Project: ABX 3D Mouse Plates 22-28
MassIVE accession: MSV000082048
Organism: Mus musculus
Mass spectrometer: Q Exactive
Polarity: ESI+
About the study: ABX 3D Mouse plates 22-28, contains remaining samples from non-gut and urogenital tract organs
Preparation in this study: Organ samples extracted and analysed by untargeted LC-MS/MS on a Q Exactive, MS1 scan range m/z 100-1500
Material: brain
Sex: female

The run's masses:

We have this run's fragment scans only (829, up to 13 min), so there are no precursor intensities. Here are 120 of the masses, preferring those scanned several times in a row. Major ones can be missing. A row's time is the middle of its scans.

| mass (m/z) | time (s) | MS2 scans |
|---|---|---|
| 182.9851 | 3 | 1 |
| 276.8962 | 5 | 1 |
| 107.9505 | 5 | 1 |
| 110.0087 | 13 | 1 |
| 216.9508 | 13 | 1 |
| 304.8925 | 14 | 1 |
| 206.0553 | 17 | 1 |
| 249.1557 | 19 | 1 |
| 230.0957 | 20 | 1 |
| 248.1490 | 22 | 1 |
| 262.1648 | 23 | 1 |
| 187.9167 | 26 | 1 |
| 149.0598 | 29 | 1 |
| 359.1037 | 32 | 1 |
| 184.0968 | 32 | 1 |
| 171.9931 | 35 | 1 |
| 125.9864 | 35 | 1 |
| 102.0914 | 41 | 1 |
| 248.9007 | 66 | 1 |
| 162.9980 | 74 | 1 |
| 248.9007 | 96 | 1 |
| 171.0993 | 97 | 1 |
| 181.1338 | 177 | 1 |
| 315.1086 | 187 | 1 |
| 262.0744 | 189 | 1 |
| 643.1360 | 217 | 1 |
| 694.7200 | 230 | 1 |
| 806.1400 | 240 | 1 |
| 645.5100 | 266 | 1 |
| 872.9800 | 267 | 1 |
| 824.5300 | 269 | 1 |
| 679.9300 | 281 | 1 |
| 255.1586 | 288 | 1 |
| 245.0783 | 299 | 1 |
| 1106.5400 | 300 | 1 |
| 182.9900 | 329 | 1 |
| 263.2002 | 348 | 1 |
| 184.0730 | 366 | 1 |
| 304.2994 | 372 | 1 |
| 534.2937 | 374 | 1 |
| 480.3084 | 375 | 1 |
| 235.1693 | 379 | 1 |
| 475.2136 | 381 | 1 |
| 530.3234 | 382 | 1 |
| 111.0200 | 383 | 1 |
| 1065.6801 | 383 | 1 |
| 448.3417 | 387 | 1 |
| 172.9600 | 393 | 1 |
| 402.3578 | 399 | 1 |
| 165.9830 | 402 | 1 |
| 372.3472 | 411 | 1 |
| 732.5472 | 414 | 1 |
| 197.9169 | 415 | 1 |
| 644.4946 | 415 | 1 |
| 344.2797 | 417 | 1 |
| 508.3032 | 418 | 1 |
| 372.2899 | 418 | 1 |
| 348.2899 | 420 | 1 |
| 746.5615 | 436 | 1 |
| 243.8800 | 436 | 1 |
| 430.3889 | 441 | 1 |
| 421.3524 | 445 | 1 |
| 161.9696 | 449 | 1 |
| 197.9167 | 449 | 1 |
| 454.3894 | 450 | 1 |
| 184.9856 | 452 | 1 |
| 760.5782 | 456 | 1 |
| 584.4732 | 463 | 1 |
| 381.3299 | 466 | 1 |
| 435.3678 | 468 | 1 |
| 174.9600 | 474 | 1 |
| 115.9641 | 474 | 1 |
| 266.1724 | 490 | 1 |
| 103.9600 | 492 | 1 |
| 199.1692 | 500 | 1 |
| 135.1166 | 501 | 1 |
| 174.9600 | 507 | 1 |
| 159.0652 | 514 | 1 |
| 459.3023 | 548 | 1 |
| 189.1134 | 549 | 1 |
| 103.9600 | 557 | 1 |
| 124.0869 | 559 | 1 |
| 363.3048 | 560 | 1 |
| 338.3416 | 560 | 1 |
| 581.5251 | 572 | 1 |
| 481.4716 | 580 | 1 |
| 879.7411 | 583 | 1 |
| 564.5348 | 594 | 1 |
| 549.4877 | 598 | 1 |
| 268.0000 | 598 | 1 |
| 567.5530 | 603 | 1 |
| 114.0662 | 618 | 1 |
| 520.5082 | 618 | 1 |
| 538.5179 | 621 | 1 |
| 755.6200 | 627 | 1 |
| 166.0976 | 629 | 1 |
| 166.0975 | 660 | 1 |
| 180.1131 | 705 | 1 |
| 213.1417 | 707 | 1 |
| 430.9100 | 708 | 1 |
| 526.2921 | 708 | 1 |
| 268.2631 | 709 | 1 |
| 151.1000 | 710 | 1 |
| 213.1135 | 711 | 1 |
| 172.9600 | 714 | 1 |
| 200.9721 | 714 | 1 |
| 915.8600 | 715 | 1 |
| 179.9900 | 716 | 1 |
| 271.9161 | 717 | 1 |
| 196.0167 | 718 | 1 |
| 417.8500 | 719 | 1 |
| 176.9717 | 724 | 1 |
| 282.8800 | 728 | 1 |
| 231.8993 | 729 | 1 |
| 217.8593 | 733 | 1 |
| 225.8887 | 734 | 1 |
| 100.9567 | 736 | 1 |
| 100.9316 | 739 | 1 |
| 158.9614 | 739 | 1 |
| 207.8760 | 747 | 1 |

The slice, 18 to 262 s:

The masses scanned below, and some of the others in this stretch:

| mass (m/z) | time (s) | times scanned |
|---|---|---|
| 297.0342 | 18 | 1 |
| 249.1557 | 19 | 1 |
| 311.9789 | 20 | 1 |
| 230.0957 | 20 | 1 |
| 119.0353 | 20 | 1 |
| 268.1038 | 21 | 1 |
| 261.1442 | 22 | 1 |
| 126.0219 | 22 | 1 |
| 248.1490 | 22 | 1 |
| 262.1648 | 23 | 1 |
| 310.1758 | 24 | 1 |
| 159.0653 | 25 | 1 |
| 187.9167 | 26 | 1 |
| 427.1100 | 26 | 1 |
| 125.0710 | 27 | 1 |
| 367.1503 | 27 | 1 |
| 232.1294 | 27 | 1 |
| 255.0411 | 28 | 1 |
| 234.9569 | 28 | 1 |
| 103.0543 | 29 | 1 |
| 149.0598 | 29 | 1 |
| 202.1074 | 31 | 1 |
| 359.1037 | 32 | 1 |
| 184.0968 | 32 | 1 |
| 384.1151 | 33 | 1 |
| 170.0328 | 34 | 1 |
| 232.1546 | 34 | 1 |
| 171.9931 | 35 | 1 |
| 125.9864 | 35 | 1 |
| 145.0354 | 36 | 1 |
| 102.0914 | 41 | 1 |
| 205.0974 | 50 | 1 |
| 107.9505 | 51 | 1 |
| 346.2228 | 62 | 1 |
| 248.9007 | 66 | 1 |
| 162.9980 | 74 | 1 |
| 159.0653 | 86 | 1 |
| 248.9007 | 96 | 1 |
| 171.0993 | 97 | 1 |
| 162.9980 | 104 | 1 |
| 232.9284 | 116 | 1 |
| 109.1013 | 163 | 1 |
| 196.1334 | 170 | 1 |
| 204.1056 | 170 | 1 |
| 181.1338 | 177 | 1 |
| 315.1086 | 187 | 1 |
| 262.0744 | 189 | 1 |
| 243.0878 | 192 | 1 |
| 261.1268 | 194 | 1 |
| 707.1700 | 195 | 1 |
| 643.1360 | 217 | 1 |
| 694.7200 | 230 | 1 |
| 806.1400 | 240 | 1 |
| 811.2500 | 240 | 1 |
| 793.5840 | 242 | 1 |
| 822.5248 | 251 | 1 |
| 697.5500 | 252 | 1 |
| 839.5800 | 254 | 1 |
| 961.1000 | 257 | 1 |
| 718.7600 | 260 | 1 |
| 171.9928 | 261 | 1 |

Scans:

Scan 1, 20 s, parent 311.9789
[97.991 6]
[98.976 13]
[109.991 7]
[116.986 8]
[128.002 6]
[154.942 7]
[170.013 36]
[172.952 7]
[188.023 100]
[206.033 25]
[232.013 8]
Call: Likely metal adduct ion. Estimated probability 0.59.

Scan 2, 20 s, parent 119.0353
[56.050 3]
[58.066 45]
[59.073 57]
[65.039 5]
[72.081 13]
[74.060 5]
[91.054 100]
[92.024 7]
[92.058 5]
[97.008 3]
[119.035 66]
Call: Composition C5H3N4+; not identified further. This ion alone may not settle the call.

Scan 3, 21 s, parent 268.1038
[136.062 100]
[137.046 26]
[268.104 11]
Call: Ion C10H14N5O4+, likely [M+H]+ of C10H13N5O4; structure open. Estimated probability 0.78.
Structure candidates for C10H13N5O4 [M+H]+, most likely first:
  Adenosine, Nc1ncnc2c1ncn2C1OC(CO)C(O)C1O, p=32%
  2-(hydroxymethyl)-5-(2-imino-1H-purin-9-yl)oxolane-3,4-diol, N=c1nc2c(c[nH]1)ncn2C1OC(CO)C(O)C1O, p=5%
  Nc1nncc2c1ncn2C1OC(CO)C(O)C1O, p=5%
  something else, p=58%
Fragment ions:
  136.062 = C5H6N5+
  137.046 = C5H5N4O+
  268.104 = precursor

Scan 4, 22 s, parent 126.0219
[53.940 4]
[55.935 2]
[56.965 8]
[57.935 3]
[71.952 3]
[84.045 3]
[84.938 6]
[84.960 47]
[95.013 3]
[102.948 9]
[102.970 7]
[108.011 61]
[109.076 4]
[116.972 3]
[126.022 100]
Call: [M+H]+ of C2H7NO3S: Taurine, NCCS(=O)(=O)O.

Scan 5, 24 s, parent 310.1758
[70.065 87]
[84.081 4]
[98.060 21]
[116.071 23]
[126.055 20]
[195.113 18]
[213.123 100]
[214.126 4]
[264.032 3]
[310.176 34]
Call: [M+H]+ of C15H23N3O4; probably Pro-Pro-Pro, O=C(O)C1CCCN1C(=O)C1CCCN1C(=O)C1CCCN1 or a near isomer. Estimated probability 0.79.
Fragment ions:
  70.065 = C4H8N+
  98.060 = C5H8NO+
  116.071 = C5H10NO2+
  126.055 = C6H8NO2+
  195.113 = C10H15N2O2+
  213.123 = C10H17N2O3+ loss of C5H7NO
  310.176 = precursor

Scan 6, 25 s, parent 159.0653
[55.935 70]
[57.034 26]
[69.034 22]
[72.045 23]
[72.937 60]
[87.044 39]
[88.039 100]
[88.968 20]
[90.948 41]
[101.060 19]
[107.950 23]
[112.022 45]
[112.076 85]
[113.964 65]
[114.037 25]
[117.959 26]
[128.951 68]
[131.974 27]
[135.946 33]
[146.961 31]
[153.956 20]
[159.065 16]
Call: Fragments with one fitting formula: 101.060 C5H9O2+, 88.039 C3H6NO2+, 87.044 C4H7O2+, 69.034 C4H5O+, 57.034 C3H5O+.

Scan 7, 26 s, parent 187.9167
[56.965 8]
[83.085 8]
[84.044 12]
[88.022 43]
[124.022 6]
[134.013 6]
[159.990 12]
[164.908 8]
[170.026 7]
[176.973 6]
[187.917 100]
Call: Likely inorganic or metal-containing ion. This scan alone may not settle the call. Estimated probability 0.78.

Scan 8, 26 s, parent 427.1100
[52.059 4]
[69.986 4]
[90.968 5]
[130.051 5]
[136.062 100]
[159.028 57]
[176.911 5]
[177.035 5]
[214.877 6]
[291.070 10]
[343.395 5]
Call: Fragments with one fitting formula: 136.062 C5H6N5+, 130.051 C5H8NO3+. Possible markers: 136.062 (protonated adenine).

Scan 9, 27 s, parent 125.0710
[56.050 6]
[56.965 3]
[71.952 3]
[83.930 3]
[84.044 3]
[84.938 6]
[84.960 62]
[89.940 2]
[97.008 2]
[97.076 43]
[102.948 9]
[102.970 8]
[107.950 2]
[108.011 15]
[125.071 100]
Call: Ion C6H9N2O+, likely [M+H]+ of C6H8N2O; structure open.

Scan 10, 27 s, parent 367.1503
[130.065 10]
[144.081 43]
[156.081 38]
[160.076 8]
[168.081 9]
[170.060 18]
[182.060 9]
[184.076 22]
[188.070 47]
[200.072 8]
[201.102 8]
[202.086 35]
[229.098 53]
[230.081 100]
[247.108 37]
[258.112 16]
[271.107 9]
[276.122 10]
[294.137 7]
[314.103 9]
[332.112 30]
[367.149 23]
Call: [M+H]+ of C17H22N2O7; probably 1-beta-D-Glucopyranosyl-L-tryptophan, NC(Cc1cn(C2OC(CO)C(O)C(O)C2O)c2ccccc12)C(=O)O or a near isomer. Estimated probability 0.75.
Fragment ions:
  130.065 = C9H8N+
  144.081 = C10H10N+
  156.081 = C11H10N+
  160.076 = C10H10NO+
  168.081 = C12H10N+
  170.060 = C11H8NO+
  182.060 = C12H8NO+
  184.076 = C12H10NO+
  188.070 = C11H10NO2+
  200.072 = C12H10NO2+
  201.102 = C12H13N2O+
  202.086 = C12H12NO2+
  229.098 = C13H13N2O2+
  230.081 = C13H12NO3+
  247.108 = C13H15N2O3+
  258.112 = C15H16NO3+
  271.107 = C15H15N2O3+
  276.122 = C15H18NO4+ loss of C2H5NO3
  314.103 = C17H16NO5+ loss of 2 H2O + NH3
  332.112 = C17H18NO6+ loss of H2O + NH3
  367.149 = precursor

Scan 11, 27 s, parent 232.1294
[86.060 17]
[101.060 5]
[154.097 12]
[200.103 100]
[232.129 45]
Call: Ion C9H18N3O4+, likely [M+H]+ of C9H17N3O4; structure open. This scan alone may not settle the call. Estimated probability 0.75.
Fragment ions:
  86.060 = C4H8NO+
  101.060 = C5H9O2+
  154.097 = C7H12N3O+ loss of C2H6O3
  200.103 = C8H14N3O3+ loss of CH4O
  232.129 = precursor

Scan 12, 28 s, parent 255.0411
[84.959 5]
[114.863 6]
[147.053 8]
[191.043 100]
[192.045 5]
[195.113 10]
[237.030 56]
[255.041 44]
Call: Tentative composition C8H12N2NaO4S+. Estimated probability 0.53.
Fragment ions:
  147.053 = C6H8N2NaO+
  191.043 = C7H8N2NaO3+ loss of CH4OS
  237.030 = C8H10N2NaO3S+ loss of H2O
  255.041 = precursor

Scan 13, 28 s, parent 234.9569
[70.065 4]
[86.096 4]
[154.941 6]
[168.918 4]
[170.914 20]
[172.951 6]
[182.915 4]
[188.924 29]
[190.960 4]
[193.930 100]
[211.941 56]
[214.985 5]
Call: Likely inorganic or metal-containing ion. Estimated probability 0.80.

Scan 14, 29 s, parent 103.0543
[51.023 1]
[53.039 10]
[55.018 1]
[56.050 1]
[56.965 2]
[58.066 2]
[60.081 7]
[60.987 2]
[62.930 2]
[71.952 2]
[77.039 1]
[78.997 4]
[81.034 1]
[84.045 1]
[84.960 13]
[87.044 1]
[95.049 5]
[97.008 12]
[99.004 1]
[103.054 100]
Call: Composition C8H7+; not identified further. This scan alone may not settle the call.

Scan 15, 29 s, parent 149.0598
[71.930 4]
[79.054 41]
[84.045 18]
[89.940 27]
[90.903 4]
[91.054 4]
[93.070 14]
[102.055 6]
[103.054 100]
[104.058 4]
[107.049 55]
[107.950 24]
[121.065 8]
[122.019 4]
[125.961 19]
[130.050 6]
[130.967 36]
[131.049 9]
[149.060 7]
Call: Ion C9H9O2+, likely [M+H]+ of C9H8O2; structure open. Estimated probability 0.87.
Fragment ions:
  79.054 = C6H7+ loss of C3H2O2
  93.070 = C7H9+ loss of C2O2
  103.054 = C8H7+ loss of CH2O2
  107.049 = C7H7O+ loss of C2H2O
  121.065 = C8H9O+ loss of CO
  131.049 = C9H7O+ loss of H2O
  149.060 = precursor

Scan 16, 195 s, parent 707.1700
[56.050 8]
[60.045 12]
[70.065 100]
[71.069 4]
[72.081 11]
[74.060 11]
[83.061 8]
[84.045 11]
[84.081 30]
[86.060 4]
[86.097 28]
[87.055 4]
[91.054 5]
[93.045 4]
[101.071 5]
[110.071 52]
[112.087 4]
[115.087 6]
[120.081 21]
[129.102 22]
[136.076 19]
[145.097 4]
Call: Fragments with one fitting formula: 136.076 C8H10NO+, 129.102 C6H13N2O+, 120.081 C8H10N+, 115.087 C5H11N2O+, 110.071 C5H8N3+, 101.071 C4H9N2O+, 86.097 C5H12N+, 84.081 C5H10N+, 84.045 C4H6NO+, 83.061 C4H7N2+, 74.060 C3H8NO+, 72.081 C4H10N+, 70.065 C4H8N+, 60.045 C2H6NO+, 56.050 C3H6N+. Possible markers: 136.076 (tyrosine immonium), 120.081 (phenylalanine immonium), 110.071 (histidine immonium).

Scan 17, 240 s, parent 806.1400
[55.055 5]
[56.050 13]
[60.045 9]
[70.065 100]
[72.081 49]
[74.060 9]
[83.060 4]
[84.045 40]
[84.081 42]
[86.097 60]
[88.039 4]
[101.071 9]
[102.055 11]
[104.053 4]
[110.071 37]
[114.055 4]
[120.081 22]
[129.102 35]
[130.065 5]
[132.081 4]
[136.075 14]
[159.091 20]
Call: Fragments with one fitting formula: 159.091 C10H11N2+, 136.075 C8H10NO+, 129.102 C6H13N2O+, 120.081 C8H10N+, 110.071 C5H8N3+, 102.055 C4H8NO2+, 101.071 C4H9N2O+, 86.097 C5H12N+, 84.081 C5H10N+, 84.045 C4H6NO+, 74.060 C3H8NO+, 72.081 C4H10N+, 70.065 C4H8N+, 60.045 C2H6NO+, 56.050 C3H6N+, 55.055 C4H7+. Possible markers: 159.091 (tryptophan immonium), 120.081 (phenylalanine immonium), 110.071 (histidine immonium).

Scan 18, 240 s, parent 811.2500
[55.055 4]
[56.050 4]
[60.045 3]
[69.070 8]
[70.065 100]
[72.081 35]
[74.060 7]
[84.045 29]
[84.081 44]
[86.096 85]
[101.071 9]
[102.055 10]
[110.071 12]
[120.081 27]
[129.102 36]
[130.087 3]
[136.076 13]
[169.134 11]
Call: Fragments with one fitting formula: 169.134 C9H17N2O+, 136.076 C8H10NO+, 129.102 C6H13N2O+, 120.081 C8H10N+, 110.071 C5H8N3+, 102.055 C4H8NO2+, 101.071 C4H9N2O+, 86.096 C5H12N+, 84.081 C5H10N+, 84.045 C4H6NO+, 74.060 C3H8NO+, 72.081 C4H10N+, 70.065 C4H8N+, 69.070 C5H9+. Possible markers: 120.081 (phenylalanine immonium), 86.096 (leucine or isoleucine immonium), 84.081 (lysine or pipecolate immonium).

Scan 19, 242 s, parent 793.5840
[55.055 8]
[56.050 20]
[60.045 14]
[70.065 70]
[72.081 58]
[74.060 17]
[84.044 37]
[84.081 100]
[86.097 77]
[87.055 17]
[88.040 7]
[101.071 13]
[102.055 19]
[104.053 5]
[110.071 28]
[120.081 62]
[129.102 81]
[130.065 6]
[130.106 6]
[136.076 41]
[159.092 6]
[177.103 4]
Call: Fragments with one fitting formula: 159.092 C10H11N2+, 136.076 C8H10NO+, 130.065 C9H8N+, 129.102 C6H13N2O+, 120.081 C8H10N+, 110.071 C5H8N3+, 102.055 C4H8NO2+, 101.071 C4H9N2O+, 88.040 C3H6NO2+, 87.055 C3H7N2O+, 86.097 C5H12N+, 84.081 C5H10N+, 84.044 C4H6NO+, 74.060 C3H8NO+, 72.081 C4H10N+, 70.065 C4H8N+, 60.045 C2H6NO+, 56.050 C3H6N+, 55.055 C4H7+. Possible markers: 136.076 (tyrosine immonium), 120.081 (phenylalanine immonium), 110.071 (histidine immonium).

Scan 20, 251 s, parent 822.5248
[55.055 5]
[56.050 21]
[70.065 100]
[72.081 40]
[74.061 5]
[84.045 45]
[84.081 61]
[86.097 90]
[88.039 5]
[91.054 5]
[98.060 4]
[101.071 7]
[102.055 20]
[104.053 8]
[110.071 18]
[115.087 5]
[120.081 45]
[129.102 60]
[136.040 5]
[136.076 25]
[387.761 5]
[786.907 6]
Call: Fragments with one fitting formula: 136.076 C8H10NO+, 129.102 C6H13N2O+, 120.081 C8H10N+, 115.087 C5H11N2O+, 110.071 C5H8N3+, 102.055 C4H8NO2+, 101.071 C4H9N2O+, 88.039 C3H6NO2+, 86.097 C5H12N+, 84.081 C5H10N+, 84.045 C4H6NO+, 74.061 C3H8NO+, 72.081 C4H10N+, 70.065 C4H8N+, 56.050 C3H6N+, 55.055 C4H7+. Possible markers: 136.076 (tyrosine immonium), 120.081 (phenylalanine immonium), 110.071 (histidine immonium).

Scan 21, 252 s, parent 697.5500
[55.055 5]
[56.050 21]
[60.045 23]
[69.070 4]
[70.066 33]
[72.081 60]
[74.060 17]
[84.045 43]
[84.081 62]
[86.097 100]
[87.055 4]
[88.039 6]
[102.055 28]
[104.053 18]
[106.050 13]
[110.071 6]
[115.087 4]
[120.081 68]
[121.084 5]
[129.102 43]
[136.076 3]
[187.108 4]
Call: Fragments with one fitting formula: 129.102 C6H13N2O+, 120.081 C8H10N+, 110.071 C5H8N3+, 106.050 C3H8NO3+, 102.055 C4H8NO2+, 88.039 C3H6NO2+, 86.097 C5H12N+, 84.081 C5H10N+, 84.045 C4H6NO+, 74.060 C3H8NO+, 72.081 C4H10N+, 70.066 C4H8N+, 60.045 C2H6NO+, 56.050 C3H6N+, 55.055 C4H7+. Possible markers: 120.081 (phenylalanine immonium), 86.097 (leucine or isoleucine immonium), 84.081 (lysine or pipecolate immonium).

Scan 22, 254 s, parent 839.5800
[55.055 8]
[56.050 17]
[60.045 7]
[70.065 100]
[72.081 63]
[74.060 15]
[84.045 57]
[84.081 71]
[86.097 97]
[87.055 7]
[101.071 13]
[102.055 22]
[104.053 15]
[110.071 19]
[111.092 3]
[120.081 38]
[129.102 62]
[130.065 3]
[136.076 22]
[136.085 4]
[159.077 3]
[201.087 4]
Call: Fragments with one fitting formula: 136.076 C8H10NO+, 129.102 C6H13N2O+, 120.081 C8H10N+, 110.071 C5H8N3+, 102.055 C4H8NO2+, 101.071 C4H9N2O+, 87.055 C3H7N2O+, 86.097 C5H12N+, 84.081 C5H10N+, 84.045 C4H6NO+, 74.060 C3H8NO+, 72.081 C4H10N+, 70.065 C4H8N+, 60.045 C2H6NO+, 56.050 C3H6N+, 55.055 C4H7+. Possible markers: 136.076 (tyrosine immonium), 120.081 (phenylalanine immonium), 110.071 (histidine immonium).

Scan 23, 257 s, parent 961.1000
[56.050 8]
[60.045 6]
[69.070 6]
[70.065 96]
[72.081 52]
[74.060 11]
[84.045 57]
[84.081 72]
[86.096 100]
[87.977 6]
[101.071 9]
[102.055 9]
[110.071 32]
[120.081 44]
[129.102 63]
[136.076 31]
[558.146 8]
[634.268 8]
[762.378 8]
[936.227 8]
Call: Fragments with one fitting formula: 136.076 C8H10NO+, 129.102 C6H13N2O+, 120.081 C8H10N+, 110.071 C5H8N3+, 102.055 C4H8NO2+, 101.071 C4H9N2O+, 86.096 C5H12N+, 84.081 C5H10N+, 84.045 C4H6NO+, 74.060 C3H8NO+, 72.081 C4H10N+, 70.065 C4H8N+, 69.070 C5H9+, 56.050 C3H6N+. Possible markers: 136.076 (tyrosine immonium), 120.081 (phenylalanine immonium), 110.071 (histidine immonium).

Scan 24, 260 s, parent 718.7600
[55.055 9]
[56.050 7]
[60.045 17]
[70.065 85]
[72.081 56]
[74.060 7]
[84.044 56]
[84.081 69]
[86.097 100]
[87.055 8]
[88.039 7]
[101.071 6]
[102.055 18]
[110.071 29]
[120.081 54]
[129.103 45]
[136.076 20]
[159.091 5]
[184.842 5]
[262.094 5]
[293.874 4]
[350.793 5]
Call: Fragments with one fitting formula: 136.076 C8H10NO+, 129.103 C6H13N2O+, 120.081 C8H10N+, 110.071 C5H8N3+, 102.055 C4H8NO2+, 101.071 C4H9N2O+, 88.039 C3H6NO2+, 87.055 C3H7N2O+, 86.097 C5H12N+, 84.081 C5H10N+, 84.044 C4H6NO+, 74.060 C3H8NO+, 72.081 C4H10N+, 70.065 C4H8N+, 60.045 C2H6NO+, 56.050 C3H6N+, 55.055 C4H7+. Possible markers: 136.076 (tyrosine immonium), 120.081 (phenylalanine immonium), 110.071 (histidine immonium).

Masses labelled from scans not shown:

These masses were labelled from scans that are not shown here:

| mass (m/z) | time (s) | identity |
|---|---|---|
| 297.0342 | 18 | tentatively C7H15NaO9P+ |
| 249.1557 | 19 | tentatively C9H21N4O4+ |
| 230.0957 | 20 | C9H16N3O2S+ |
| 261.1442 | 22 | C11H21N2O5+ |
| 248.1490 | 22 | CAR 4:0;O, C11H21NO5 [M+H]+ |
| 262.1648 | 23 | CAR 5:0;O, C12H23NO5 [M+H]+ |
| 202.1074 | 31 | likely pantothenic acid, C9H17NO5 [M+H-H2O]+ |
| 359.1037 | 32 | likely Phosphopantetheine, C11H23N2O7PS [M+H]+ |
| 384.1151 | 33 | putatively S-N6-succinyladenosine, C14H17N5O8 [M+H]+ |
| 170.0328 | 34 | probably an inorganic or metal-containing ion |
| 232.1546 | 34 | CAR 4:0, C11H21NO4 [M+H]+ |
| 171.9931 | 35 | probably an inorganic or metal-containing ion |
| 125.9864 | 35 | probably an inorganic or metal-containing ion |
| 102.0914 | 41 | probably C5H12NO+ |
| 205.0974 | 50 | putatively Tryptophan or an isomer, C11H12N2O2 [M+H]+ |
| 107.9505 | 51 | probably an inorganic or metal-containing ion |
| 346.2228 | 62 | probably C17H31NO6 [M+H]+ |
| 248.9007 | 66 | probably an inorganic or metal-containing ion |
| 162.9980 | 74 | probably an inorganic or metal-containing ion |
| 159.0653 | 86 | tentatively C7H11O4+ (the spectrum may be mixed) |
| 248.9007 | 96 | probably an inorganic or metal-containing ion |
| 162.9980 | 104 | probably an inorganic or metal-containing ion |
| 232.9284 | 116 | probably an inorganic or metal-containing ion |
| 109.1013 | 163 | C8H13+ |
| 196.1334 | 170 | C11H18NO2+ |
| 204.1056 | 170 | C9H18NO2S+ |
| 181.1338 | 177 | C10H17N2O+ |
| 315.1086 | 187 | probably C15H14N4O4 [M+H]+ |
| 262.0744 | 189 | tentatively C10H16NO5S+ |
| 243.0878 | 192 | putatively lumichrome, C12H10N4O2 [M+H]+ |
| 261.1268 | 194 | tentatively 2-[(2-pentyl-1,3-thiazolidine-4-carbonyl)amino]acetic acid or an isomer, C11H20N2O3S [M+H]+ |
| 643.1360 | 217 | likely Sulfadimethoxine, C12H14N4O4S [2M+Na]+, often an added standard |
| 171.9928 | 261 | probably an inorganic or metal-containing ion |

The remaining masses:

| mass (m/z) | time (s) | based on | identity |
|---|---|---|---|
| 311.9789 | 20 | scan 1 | probably a metal adduct ion |
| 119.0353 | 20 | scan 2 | probably C5H3N4+ |
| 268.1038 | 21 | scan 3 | probably C10H13N5O4 [M+H]+ |
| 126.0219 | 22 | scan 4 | likely Taurine, C2H7NO3S [M+H]+ |
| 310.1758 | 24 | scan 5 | likely Pro-Pro-Pro or an isomer, C15H23N3O4 [M+H]+ |
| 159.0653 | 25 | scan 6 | not assigned |
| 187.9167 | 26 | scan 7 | probably an inorganic or metal-containing ion |
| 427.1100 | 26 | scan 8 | not assigned |
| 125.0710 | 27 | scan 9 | probably C6H8N2O [M+H]+ |
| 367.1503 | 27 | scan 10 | likely 1-beta-D-Glucopyranosyl-L-tryptophan or an isomer, C17H22N2O7 [M+H]+ |
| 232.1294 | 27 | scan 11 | probably C9H17N3O4 [M+H]+ |
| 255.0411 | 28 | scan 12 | tentatively C8H12N2NaO4S+ |
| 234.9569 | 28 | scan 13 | probably an inorganic or metal-containing ion |
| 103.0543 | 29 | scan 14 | probably C8H7+ |
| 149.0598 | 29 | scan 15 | probably C9H8O2 [M+H]+ |
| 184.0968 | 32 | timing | probably [M+H-2H2O]+ of the molecule that gives 202.1074 (likely pantothenic acid) |
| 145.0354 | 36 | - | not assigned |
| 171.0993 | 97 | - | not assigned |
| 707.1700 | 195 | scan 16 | not assigned |
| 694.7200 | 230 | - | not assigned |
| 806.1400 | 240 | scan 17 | not assigned |
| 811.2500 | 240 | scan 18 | not assigned |
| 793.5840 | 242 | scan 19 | not assigned |
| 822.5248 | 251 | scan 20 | not assigned |
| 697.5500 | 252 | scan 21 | not assigned |
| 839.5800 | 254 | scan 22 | not assigned |
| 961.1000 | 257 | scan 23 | not assigned |
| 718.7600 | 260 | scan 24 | not assigned |

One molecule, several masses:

- At 31 s, 2 masses probably come from one molecule, likely pantothenic acid (C9H17NO5): 202.1074 [M+H-H2O]+ and 184.0968 [M+H-2H2O]+.